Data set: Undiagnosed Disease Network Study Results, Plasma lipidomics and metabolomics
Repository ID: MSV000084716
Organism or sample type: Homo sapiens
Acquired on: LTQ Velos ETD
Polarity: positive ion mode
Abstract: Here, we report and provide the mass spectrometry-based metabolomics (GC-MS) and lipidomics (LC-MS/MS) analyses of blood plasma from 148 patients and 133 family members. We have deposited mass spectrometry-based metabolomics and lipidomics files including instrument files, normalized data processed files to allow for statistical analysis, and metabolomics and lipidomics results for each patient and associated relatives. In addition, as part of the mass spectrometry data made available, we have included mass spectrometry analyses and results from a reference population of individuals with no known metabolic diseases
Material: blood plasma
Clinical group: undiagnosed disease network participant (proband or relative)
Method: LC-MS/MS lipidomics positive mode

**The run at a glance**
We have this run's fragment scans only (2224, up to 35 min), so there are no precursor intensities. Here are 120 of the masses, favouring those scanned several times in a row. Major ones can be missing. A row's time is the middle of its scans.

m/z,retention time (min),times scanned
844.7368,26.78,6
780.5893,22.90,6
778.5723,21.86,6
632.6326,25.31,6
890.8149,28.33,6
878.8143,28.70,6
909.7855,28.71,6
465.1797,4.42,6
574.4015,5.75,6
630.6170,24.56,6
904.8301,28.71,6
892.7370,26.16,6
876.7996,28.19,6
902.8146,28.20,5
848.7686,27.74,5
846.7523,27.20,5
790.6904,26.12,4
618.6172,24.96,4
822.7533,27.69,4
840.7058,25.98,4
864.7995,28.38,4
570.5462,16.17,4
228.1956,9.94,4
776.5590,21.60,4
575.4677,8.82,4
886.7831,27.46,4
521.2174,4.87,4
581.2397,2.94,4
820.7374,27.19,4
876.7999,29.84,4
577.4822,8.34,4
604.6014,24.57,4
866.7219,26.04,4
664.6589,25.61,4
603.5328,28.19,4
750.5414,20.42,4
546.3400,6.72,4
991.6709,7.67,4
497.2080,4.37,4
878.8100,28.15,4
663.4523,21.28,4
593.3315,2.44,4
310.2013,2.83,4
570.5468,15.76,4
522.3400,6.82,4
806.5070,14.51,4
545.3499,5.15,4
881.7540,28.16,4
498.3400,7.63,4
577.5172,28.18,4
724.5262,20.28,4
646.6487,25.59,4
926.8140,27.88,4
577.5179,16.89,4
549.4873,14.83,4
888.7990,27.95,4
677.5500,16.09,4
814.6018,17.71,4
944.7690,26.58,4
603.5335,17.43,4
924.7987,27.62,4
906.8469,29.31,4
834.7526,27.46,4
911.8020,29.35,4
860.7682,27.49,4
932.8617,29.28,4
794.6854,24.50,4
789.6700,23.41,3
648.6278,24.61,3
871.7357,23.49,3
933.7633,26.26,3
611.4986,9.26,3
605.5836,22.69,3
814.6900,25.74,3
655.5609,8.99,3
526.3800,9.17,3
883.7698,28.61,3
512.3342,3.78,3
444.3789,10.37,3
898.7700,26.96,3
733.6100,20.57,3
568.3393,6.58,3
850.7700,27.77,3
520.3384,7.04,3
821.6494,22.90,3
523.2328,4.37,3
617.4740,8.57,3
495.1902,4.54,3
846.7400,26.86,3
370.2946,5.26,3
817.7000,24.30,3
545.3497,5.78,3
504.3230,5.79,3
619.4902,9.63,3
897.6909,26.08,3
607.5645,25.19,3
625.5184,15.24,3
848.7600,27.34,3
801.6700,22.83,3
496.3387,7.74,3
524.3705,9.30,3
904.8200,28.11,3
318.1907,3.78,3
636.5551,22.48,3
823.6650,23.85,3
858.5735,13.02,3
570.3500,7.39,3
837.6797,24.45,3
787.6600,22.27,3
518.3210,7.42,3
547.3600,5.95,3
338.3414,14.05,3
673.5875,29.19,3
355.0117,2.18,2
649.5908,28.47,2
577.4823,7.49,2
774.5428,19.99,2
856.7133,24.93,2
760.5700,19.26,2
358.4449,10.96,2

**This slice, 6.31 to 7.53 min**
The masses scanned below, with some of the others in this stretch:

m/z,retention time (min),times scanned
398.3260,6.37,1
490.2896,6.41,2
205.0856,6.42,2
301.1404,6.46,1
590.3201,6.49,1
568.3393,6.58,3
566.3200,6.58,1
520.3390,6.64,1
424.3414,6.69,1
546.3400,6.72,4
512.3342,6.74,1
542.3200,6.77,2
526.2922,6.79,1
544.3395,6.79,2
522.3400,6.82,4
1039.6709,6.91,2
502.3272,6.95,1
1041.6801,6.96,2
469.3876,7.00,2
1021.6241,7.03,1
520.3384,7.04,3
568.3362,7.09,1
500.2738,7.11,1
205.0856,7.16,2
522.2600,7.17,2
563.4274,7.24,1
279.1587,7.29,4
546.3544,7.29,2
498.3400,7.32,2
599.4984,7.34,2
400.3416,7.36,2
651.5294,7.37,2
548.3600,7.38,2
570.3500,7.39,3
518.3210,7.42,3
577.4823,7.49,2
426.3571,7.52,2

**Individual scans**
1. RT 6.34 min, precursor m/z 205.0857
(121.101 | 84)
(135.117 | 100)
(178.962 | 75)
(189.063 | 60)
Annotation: Tentative composition C12H13O3+. This scan alone may not settle the call.

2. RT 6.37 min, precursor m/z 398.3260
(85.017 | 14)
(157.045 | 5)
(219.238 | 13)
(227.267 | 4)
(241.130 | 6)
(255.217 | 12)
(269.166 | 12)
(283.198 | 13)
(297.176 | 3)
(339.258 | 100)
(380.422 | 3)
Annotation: Ion formula C23H44NO4+; adduct and structure open. This scan alone may not settle the call. Much of the strong signal is not assigned to this ion.

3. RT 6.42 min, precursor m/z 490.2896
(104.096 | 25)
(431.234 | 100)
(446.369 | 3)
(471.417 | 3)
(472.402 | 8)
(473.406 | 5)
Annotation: Ion formula C22H46NNaO7P+; adduct and structure open. This scan alone may not settle the call. Much of the strong signal is not assigned to this ion.

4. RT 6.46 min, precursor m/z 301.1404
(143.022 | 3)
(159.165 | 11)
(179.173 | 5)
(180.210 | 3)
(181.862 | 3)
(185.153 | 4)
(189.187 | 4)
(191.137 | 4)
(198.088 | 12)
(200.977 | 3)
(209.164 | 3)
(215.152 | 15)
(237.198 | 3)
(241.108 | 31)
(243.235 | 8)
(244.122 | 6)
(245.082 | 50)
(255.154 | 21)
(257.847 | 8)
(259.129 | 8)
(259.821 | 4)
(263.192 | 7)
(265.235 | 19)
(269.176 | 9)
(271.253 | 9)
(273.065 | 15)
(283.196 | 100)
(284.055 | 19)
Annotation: Tentative composition C16H22NaO4+. Much of the strong signal is not assigned to this ion.

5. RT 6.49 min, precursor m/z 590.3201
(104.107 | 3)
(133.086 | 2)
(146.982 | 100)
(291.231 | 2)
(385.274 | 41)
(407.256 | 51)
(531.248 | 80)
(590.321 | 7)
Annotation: Losses from the precursor: C3H9N to 531.248. Fragment formulas: 531.248 C27H41NaO7P+, 385.274 C25H37O3+, 146.982 C2H5NaO4P+. Likely the lipid LPC 22:6 (C30H50NO7P, [M+Na]+).

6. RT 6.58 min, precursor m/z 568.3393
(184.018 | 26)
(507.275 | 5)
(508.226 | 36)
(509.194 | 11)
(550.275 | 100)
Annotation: Ion formula C30H51NO7P+; adduct and structure open. This scan alone may not settle the call. Much of the strong signal is not assigned to this ion.

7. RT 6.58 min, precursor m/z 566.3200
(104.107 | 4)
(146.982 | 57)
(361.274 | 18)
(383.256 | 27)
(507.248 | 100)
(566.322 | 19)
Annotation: Losses from the precursor: C3H9N to 507.248. Peaks explained: 507.248 C25H41NaO7P+, 361.274 C23H37O3+, 146.982 C2H5NaO4P+. Likely the lipid LPC 20:4 (C28H50NO7P, [M+Na]+).

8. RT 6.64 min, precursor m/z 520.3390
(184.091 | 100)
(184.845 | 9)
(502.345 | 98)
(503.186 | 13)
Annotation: Ion formula C26H51NO7P+; adduct and structure open. This scan alone may not settle the call. Much of the strong signal is not assigned to this ion.

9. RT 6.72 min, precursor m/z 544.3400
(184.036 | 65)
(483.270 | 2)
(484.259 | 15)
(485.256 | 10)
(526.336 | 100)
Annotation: Tentative composition C28H51NO7P+. This scan alone may not settle the call.

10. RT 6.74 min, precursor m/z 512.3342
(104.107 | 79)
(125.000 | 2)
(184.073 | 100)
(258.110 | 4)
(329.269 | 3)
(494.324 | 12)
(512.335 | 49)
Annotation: Losses from the precursor: H2O to 494.324. Tentatively the lipid LPC 16:0;O (C24H50NO8P, [M+H]+).

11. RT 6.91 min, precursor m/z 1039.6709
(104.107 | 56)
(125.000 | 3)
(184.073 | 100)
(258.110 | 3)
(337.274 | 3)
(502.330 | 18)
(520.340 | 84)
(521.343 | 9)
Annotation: Tentative composition C52H101N2O14P2+.

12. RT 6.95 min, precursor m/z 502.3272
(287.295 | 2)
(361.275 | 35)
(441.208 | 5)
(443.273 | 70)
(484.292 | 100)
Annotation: Tentative composition C26H49NO6P+. This scan alone may not settle the call.

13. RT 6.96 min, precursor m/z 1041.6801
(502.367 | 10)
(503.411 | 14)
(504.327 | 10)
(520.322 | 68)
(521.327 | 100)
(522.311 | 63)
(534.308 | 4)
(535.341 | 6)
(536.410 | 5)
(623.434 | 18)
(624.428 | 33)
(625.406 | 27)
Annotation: Tentative composition C52H101N2O14P2+. What was isolated is the M+2 isotope of that ion.

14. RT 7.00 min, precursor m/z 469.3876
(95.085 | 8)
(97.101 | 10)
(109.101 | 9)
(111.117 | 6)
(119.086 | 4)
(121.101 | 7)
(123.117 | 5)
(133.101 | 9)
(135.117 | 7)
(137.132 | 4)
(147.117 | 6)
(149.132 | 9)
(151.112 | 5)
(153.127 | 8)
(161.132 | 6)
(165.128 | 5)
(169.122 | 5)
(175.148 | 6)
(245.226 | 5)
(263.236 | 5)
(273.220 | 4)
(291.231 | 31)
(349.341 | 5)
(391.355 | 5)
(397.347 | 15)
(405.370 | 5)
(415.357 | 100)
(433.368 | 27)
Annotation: Losses from the precursor: 2 H2O to 433.368, 3 H2O to 415.357. Ion C28H53O5+, likely [M+H]+ of C28H52O5; structure open.

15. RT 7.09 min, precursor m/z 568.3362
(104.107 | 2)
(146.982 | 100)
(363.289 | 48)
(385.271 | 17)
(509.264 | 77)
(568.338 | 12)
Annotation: Losses from the precursor: C3H9N to 509.264. Fragment formulas: 509.264 C25H43NaO7P+, 363.289 C23H39O3+, 146.982 C2H5NaO4P+. Likely the lipid LPC 20:3 (C28H52NO7P, [M+Na]+).

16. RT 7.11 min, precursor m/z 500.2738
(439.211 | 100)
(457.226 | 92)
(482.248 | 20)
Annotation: Ion formula C23H44NNaO7P+; adduct and structure open. This scan alone may not settle the call. Much of the strong signal is not assigned to this ion.

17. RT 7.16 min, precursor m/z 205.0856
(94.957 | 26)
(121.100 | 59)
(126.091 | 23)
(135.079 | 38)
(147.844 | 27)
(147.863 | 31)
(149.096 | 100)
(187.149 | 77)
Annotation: Peaks explained: 149.096 C10H13O+, 121.100 C9H13+. Tentative composition C12H13O3+.
Ranked candidates for C12H12O3 [M+H]+:
3,5,6-trimethylbenzene-1,2,4-tricarbaldehyde, Cc1c(C)c(C=O)c(C=O)c(C)c1C=O 13%
5-ethyl-7-hydroxy-4-methylchromen-2-one, CCc1cc(O)cc2oc(=O)cc(C)c12 4%
2,4,6-trimethylbenzene-1,3,5-tricarbaldehyde, Cc1c(C=O)c(C)c(C=O)c(C)c1C=O 3%
other 80%

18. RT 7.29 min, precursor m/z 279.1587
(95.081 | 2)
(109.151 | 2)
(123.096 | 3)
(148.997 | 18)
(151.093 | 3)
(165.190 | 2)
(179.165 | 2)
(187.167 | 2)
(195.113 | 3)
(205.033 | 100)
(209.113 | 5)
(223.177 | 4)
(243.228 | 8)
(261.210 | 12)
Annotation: Ion formula C16H23O4+; adduct and structure open. This scan alone may not settle the call. Much of the strong signal is not assigned to this ion.

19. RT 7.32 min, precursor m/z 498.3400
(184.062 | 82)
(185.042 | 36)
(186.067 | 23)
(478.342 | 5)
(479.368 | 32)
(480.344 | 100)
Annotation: Tentative composition C27H48NO7+. This scan alone may not settle the call. Much of the strong signal is not assigned to this ion.

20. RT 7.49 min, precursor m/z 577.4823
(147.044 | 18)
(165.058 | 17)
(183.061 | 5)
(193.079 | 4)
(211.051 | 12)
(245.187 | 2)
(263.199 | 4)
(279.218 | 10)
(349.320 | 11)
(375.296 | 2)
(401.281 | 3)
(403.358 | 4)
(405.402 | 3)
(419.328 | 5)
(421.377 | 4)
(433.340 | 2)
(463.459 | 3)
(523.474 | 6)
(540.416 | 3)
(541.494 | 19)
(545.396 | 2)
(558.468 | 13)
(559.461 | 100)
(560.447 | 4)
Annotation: Tentative composition C36H65O5+. This scan alone may not settle the call. Much of the strong signal is not assigned to this ion.

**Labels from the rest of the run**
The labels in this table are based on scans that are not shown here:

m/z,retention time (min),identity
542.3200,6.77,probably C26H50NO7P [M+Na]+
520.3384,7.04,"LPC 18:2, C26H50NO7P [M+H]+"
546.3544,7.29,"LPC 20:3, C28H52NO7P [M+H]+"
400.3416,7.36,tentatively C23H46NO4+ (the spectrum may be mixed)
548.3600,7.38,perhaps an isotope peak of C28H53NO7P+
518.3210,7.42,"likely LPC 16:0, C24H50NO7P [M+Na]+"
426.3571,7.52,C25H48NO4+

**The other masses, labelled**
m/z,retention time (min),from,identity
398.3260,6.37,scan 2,probably C23H44NO4+ (the spectrum may be mixed)
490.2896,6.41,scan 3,probably C22H46NNaO7P+ (the spectrum may be mixed)
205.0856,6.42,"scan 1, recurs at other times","tentatively C12H13O3+ (perhaps background, or a peak's tail)"
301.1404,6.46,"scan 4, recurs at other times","tentatively C16H22NaO4+ (the spectrum may be mixed) (perhaps background, or a peak's tail)"
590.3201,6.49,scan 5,"likely LPC 22:6, C30H50NO7P [M+Na]+"
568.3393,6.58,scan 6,probably C30H51NO7P+ (the spectrum may be mixed)
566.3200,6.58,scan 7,"likely LPC 20:4, C28H50NO7P [M+Na]+"
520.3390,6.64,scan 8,probably C26H51NO7P+ (the spectrum may be mixed)
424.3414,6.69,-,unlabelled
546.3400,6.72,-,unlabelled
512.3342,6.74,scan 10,"tentatively LPC 16:0;O, C24H50NO8P [M+H]+"
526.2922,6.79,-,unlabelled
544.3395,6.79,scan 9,tentatively C28H51NO7P+
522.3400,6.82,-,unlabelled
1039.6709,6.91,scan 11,tentatively C52H101N2O14P2+
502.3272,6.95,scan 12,tentatively C26H49NO6P+
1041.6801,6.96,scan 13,perhaps an isotope peak of C52H101N2O14P2+
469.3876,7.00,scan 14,probably C28H52O5 [M+H]+
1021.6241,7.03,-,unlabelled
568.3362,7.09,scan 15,"likely LPC 20:3, C28H52NO7P [M+Na]+"
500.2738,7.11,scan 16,probably C23H44NNaO7P+ (the spectrum may be mixed)
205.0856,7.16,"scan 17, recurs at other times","tentatively C12H13O3+ (perhaps background, or a peak's tail)"
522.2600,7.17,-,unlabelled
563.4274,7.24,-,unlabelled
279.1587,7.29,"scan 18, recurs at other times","probably C16H23O4+ (the spectrum may be mixed) (perhaps background, or a peak's tail)"
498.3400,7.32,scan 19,tentatively C27H48NO7+ (the spectrum may be mixed)
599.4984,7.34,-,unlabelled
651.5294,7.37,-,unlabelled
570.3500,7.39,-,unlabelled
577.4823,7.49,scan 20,tentatively C36H65O5+ (the spectrum may be mixed)